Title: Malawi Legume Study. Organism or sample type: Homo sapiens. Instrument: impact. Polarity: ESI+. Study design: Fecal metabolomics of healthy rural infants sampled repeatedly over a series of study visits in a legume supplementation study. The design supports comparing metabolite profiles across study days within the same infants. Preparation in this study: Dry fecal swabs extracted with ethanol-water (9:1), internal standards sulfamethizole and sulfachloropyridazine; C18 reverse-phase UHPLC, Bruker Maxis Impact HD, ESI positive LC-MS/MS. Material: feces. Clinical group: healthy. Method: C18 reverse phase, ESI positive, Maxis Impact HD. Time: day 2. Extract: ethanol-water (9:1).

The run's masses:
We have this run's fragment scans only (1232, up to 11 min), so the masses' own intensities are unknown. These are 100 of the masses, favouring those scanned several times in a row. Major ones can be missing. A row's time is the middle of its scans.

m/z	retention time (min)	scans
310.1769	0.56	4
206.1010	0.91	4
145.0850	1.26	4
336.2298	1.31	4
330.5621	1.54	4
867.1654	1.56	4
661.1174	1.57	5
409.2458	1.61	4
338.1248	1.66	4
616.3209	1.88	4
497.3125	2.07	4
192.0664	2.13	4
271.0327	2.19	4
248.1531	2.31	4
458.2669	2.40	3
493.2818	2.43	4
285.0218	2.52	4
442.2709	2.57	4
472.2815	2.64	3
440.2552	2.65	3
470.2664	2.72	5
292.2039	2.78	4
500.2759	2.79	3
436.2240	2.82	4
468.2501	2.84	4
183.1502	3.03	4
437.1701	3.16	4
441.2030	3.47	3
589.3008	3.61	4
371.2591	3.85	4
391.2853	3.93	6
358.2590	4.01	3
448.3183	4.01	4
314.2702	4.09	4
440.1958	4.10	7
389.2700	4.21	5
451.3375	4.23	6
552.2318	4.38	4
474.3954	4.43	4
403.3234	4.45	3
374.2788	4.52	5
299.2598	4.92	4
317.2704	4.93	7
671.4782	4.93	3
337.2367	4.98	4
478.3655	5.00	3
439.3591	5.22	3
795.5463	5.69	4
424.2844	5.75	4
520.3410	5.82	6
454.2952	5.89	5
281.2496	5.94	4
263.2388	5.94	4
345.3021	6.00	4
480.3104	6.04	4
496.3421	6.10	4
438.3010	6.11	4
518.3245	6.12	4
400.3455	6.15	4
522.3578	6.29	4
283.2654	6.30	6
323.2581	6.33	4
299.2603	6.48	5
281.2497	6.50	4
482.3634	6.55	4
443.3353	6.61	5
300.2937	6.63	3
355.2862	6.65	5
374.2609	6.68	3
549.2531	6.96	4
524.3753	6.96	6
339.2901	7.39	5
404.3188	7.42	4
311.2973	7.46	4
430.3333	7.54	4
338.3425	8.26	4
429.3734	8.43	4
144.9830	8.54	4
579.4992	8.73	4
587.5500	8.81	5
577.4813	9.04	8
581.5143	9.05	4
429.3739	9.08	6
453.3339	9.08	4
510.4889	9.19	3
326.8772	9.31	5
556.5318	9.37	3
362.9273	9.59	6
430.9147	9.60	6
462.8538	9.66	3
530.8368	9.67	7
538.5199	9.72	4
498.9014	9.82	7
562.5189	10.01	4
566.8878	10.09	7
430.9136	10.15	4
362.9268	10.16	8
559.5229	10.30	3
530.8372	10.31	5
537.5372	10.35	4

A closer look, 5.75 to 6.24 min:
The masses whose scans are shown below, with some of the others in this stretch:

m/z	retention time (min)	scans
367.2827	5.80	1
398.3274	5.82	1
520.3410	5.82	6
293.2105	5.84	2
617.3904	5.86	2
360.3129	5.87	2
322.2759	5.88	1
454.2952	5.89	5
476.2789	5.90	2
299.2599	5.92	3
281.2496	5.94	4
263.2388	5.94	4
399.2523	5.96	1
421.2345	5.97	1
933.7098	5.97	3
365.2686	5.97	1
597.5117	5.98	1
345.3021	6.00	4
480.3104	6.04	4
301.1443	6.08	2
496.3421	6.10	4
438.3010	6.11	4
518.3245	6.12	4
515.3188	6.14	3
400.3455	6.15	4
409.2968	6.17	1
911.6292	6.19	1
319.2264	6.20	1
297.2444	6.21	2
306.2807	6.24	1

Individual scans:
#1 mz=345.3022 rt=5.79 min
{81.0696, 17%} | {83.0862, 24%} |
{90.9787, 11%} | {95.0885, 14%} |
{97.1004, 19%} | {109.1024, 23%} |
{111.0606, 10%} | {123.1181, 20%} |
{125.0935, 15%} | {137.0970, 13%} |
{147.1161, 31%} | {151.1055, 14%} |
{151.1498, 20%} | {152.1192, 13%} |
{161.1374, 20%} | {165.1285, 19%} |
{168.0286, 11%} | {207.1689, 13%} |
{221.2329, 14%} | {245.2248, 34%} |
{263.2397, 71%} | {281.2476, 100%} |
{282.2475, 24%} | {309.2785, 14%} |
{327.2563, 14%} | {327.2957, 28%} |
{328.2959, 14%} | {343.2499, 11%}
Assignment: Best ion formula, uncertain: C20H41O4+. (p = 0.80). Class: Fatty Acyls.
Chance of each structure for C20H40O4 [M+H]+: 0.22 ethyl 9,18-dihydroxyoctadecanoate, CCOC(=O)CCCCCCCC(O)CCCCCCCCCO; 0.17 ethyl 10,18-dihydroxyoctadecanoate, CCOC(=O)CCCCCCCCC(O)CCCCCCCCO; 0.05 ethyl 9,10-dihydroxyoctadecanoate, CCCCCCCCC(O)C(O)CCCCCCCC(=O)OCC; 0.56 not listed

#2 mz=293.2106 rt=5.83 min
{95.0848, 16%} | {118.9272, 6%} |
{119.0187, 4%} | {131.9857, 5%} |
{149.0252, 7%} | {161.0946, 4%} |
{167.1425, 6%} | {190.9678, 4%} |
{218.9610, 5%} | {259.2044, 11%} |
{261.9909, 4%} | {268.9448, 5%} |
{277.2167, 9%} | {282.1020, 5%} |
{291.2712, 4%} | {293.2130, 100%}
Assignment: The ion is C16H30NaO3+. This ion alone may not settle the call.

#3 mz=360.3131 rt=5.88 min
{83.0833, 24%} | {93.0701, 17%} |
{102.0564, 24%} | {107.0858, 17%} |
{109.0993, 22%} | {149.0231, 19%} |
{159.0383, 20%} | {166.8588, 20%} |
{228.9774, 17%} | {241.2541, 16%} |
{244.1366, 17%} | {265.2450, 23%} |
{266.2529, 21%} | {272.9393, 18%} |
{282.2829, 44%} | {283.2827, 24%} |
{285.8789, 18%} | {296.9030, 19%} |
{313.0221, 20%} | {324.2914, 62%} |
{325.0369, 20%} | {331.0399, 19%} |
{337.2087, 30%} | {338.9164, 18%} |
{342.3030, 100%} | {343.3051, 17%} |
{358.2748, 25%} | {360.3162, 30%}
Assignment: A weak lead: Cer 20:0;O3, C20H41NO4, [M+H]+. Some main peaks are unassigned, so the spectrum may be mixed.

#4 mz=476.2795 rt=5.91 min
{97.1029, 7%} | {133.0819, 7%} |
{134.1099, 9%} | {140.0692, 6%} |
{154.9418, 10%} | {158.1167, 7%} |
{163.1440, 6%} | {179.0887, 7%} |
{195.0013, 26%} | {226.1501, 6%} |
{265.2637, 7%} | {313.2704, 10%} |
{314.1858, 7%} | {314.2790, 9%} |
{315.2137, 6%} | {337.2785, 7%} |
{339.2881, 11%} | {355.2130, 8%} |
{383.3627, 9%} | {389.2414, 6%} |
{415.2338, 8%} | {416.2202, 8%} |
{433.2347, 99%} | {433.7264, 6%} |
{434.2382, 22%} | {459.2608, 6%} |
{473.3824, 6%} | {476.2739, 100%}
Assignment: Likely the lipid LPE 16:0 (C21H44NO7P, [M+Na]+). (p = 0.79)

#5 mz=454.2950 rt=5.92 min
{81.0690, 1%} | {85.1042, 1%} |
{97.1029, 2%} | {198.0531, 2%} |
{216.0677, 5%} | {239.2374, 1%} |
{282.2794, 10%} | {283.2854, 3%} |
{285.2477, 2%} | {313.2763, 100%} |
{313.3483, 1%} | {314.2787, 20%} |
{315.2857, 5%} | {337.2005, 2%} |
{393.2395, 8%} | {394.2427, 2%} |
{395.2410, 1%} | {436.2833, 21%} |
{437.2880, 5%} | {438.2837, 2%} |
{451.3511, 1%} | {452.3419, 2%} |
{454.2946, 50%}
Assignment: Elutes with scan 4, and the two masses fit one molecule, C21H44NO7P, as [M+Na]+ there and [M+H]+ here. Fragments are those of a lysophosphatidylethanolamine. Mass fits LPE 16:0, C21H44NO7P, as [M+H]+. The spectrum gives chain length, not branching or attachment site.

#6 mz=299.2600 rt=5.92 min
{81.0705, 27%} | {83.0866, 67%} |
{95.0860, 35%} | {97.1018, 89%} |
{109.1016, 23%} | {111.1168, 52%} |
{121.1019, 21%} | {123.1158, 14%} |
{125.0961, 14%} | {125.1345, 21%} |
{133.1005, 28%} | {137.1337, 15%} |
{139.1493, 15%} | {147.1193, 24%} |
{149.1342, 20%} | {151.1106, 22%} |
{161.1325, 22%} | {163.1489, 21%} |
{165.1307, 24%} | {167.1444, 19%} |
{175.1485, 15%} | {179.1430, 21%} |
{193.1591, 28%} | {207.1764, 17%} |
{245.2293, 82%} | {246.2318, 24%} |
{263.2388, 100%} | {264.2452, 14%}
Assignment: The ion is C18H35O3+. (p = 1.00)

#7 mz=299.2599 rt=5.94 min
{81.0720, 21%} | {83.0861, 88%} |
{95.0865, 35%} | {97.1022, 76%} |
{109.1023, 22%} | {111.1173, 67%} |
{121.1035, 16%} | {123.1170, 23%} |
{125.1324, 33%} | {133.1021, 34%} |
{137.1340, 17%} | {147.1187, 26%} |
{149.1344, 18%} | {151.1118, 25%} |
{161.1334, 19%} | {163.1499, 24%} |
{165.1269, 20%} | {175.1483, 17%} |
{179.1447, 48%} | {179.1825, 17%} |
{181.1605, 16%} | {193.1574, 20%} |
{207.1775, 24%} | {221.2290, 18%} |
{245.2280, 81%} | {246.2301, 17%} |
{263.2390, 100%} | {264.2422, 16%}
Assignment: The ion is C18H35O3+. (p = 1.00)

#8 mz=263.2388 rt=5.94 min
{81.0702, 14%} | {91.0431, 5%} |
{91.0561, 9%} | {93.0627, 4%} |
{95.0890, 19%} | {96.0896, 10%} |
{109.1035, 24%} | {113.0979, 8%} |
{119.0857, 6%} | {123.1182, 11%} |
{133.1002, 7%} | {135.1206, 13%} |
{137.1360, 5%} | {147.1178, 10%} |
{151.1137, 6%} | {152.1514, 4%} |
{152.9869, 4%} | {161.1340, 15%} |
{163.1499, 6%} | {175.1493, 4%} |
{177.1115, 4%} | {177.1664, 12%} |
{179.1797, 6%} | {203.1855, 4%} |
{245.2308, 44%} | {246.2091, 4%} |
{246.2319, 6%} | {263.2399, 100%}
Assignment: The ion is C18H31O+. (p = 1.00) Class: Fatty Acyls. May be an in-source fragment.

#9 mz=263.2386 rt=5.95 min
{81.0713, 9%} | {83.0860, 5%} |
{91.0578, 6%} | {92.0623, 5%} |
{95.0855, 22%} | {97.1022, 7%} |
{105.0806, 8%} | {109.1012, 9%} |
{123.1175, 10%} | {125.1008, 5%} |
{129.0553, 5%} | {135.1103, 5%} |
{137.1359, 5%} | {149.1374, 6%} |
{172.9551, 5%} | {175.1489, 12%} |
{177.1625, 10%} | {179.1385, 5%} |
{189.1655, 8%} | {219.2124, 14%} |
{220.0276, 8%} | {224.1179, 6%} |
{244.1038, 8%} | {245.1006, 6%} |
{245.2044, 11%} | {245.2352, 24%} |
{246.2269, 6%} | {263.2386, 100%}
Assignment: Best ion formula, uncertain: C18H31O+. May be an in-source fragment.

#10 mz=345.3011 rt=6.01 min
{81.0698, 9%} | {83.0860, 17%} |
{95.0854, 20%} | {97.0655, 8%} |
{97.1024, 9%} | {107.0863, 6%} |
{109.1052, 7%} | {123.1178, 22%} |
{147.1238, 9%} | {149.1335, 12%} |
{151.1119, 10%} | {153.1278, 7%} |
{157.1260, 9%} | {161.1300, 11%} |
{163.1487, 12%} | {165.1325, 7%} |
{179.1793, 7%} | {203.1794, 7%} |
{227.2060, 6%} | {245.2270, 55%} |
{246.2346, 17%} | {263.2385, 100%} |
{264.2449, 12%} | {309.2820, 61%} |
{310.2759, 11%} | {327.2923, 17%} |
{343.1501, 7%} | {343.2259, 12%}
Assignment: Likely formula C20H40O4 ([M+H]+, ion C20H41O4+). (p = 0.94) Class: Fatty Acyls.

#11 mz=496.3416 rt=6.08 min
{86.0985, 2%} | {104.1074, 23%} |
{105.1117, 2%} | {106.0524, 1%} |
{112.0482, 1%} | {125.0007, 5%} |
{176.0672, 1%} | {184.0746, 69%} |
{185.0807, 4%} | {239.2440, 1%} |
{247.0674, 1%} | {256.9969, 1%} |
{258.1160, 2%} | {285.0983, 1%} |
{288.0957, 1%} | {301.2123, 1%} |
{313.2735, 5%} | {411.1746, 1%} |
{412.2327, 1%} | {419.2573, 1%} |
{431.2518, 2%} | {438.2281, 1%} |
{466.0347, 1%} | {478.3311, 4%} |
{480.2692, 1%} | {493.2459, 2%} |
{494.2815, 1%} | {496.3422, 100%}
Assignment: Level 3: LPC 16:0 | C24H50NO7P | [M+H]+. The spectrum gives chain length, not branching or attachment site.

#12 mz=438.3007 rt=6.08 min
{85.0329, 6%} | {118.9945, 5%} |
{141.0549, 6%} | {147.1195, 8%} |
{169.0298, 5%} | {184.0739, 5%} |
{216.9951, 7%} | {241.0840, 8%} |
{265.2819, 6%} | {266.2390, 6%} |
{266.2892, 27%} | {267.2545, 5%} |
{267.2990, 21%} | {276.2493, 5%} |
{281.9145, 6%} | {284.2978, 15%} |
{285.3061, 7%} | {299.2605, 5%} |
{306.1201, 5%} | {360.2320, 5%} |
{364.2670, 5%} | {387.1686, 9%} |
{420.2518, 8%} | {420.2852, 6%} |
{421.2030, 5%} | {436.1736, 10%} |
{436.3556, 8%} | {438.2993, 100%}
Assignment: The ion is C21H45NO6P+. This scan alone may not settle the call.

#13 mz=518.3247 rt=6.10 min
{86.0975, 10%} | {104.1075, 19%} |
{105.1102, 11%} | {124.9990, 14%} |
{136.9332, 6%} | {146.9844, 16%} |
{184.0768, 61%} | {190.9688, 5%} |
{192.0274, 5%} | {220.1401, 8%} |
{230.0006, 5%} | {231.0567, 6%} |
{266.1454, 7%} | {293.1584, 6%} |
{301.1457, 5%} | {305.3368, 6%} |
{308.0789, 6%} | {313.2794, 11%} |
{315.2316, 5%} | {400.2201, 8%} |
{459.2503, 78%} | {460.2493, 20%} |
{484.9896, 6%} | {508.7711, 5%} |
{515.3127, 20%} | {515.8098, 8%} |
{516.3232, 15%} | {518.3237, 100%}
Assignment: Comes out with scan 11, and together they fit one molecule, C24H50NO7P, as [M+H]+ there and [M+Na]+ here. Likely the lipid LPC 16:0 (C24H50NO7P, [M+Na]+). (p = 0.74)

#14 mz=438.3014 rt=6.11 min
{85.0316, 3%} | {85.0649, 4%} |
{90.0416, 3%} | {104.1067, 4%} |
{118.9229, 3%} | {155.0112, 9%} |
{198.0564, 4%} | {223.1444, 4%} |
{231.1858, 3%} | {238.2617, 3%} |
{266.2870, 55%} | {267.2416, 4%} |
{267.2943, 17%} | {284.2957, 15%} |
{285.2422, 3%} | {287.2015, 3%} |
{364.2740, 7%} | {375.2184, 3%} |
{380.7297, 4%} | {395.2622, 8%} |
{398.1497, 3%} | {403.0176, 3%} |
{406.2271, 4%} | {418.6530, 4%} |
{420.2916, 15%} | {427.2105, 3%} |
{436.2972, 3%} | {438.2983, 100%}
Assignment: Likely formula C21H44NO6P ([M+H]+, ion C21H45NO6P+). (p = 0.74)

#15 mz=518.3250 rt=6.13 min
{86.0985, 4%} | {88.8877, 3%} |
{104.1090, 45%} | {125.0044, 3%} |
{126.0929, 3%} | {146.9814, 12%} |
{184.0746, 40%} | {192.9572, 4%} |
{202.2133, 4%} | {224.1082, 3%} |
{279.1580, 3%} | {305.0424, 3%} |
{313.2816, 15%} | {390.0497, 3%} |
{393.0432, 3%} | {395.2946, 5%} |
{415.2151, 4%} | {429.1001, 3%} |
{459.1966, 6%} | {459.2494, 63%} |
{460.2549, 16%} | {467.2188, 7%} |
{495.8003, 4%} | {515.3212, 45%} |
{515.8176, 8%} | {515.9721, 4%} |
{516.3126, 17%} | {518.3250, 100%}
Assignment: Appears at about the same time as scan 11, and together they fit one molecule, C24H50NO7P, as [M+H]+ there and [M+Na]+ here. A weak lead: LPC 16:0, C24H50NO7P, [M+Na]+. (p = 0.64)

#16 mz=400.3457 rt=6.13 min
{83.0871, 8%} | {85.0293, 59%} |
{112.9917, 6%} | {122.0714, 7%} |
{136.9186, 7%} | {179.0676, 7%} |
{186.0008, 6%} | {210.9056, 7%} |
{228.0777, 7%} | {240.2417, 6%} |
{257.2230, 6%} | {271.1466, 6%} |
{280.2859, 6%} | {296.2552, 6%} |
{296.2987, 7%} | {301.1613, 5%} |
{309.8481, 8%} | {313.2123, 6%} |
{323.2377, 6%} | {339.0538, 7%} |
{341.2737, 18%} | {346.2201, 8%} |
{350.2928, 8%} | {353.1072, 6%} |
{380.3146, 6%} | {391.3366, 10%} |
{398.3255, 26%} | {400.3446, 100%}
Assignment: Best ion formula, uncertain: C23H46NO4+.

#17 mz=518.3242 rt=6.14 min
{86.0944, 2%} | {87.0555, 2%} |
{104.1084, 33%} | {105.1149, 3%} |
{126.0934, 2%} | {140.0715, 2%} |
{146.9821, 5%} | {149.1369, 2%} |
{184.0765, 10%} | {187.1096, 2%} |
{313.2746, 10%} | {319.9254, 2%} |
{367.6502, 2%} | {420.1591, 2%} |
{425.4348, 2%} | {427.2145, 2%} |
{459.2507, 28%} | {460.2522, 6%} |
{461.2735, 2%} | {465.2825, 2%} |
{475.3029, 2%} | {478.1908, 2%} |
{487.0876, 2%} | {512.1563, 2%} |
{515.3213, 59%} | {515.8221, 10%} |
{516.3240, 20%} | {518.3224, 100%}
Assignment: Elutes with scan 11, and together they fit one molecule, C24H50NO7P, as [M+H]+ there and [M+Na]+ here. A weak lead: LPC 16:0, C24H50NO7P, [M+Na]+.

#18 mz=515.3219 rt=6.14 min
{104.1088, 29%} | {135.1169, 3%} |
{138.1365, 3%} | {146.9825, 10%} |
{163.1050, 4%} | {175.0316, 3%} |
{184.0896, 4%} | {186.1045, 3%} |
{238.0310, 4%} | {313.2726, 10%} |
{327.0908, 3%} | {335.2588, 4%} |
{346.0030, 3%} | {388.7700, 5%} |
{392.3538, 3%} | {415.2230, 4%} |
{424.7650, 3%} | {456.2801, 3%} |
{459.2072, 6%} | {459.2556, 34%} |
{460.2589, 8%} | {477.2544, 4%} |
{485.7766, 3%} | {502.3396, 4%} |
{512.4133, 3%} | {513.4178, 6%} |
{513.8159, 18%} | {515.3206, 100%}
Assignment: Precursor loses C4H8 to 459.2556, C6H12O6 to 335.2588. Low-mass fragments fit 104.1088 C5H14NO+.

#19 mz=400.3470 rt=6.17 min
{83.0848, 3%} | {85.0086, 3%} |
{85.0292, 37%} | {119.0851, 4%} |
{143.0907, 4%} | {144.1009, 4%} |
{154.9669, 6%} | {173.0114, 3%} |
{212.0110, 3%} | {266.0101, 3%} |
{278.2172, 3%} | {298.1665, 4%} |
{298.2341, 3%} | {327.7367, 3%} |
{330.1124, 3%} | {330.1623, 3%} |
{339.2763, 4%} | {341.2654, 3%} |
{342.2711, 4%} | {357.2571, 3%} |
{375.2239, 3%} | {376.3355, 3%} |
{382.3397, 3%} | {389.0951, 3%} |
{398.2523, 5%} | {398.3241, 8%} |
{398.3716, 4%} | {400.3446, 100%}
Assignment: Best ion formula, uncertain: C23H46NO4+. (p = 0.77) Class: Fatty Acyls.

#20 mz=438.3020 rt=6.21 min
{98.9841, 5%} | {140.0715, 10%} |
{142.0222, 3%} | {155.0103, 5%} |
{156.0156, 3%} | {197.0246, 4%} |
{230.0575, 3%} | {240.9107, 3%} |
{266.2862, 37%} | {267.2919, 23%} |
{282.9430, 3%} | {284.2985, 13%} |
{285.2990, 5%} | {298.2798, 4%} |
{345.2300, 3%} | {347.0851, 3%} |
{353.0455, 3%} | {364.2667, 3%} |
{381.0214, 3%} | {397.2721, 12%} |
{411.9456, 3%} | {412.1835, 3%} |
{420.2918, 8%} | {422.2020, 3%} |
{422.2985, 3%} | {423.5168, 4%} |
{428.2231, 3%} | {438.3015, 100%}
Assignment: Best ion formula, uncertain: C21H45NO6P+. (p = 0.76)

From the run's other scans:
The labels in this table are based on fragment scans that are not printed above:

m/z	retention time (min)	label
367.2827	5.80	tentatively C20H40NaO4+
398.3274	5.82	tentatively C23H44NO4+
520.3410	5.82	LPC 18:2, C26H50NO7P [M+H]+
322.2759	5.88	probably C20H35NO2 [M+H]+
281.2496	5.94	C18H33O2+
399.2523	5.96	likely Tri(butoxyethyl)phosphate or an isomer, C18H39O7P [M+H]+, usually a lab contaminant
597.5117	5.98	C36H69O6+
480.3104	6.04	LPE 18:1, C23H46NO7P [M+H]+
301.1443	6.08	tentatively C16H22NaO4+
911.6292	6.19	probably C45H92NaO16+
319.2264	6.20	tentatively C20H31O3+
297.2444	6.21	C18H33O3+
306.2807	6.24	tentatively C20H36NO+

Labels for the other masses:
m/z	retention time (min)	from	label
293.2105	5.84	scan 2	probably C16H30NaO3+
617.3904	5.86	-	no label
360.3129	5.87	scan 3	tentatively Cer 20:0;O3, C20H41NO4 [M+H]+ (the spectrum may be mixed)
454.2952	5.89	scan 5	LPE 16:0, C21H44NO7P [M+H]+
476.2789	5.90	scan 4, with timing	probably [M+Na]+ of the molecule that gives 454.2952 (LPE 16:0)
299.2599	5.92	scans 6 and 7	C18H35O3+
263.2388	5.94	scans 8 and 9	C18H31O+
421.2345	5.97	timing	probably [M+Na]+ of the molecule that gives 399.2523 (likely Tri(butoxyethyl)phosphate or an isomer), usually a lab contaminant
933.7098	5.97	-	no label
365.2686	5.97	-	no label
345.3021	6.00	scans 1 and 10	probably C20H40O4 [M+H]+
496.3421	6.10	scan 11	LPC 16:0, C24H50NO7P [M+H]+
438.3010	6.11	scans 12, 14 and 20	probably C21H44NO6P [M+H]+
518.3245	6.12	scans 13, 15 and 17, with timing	probably [M+Na]+ of the molecule that gives 496.3421 (LPC 16:0)
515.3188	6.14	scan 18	no label
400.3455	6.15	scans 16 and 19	tentatively C23H46NO4+
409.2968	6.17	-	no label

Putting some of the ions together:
- At 5.89 min, 2 masses probably come from one molecule, LPE 16:0 (C21H44NO7P): 454.2952 [M+H]+ and 476.2789 [M+Na]+.
- At 5.96 min, 2 masses probably come from one molecule, likely Tri(butoxyethyl)phosphate or an isomer (C18H39O7P), usually a lab contaminant: 399.2523 [M+H]+ and 421.2345 [M+Na]+.
- At 6.10 min, 2 masses probably come from one molecule, LPC 16:0 (C24H50NO7P): 496.3421 [M+H]+ and 518.3245 [M+Na]+.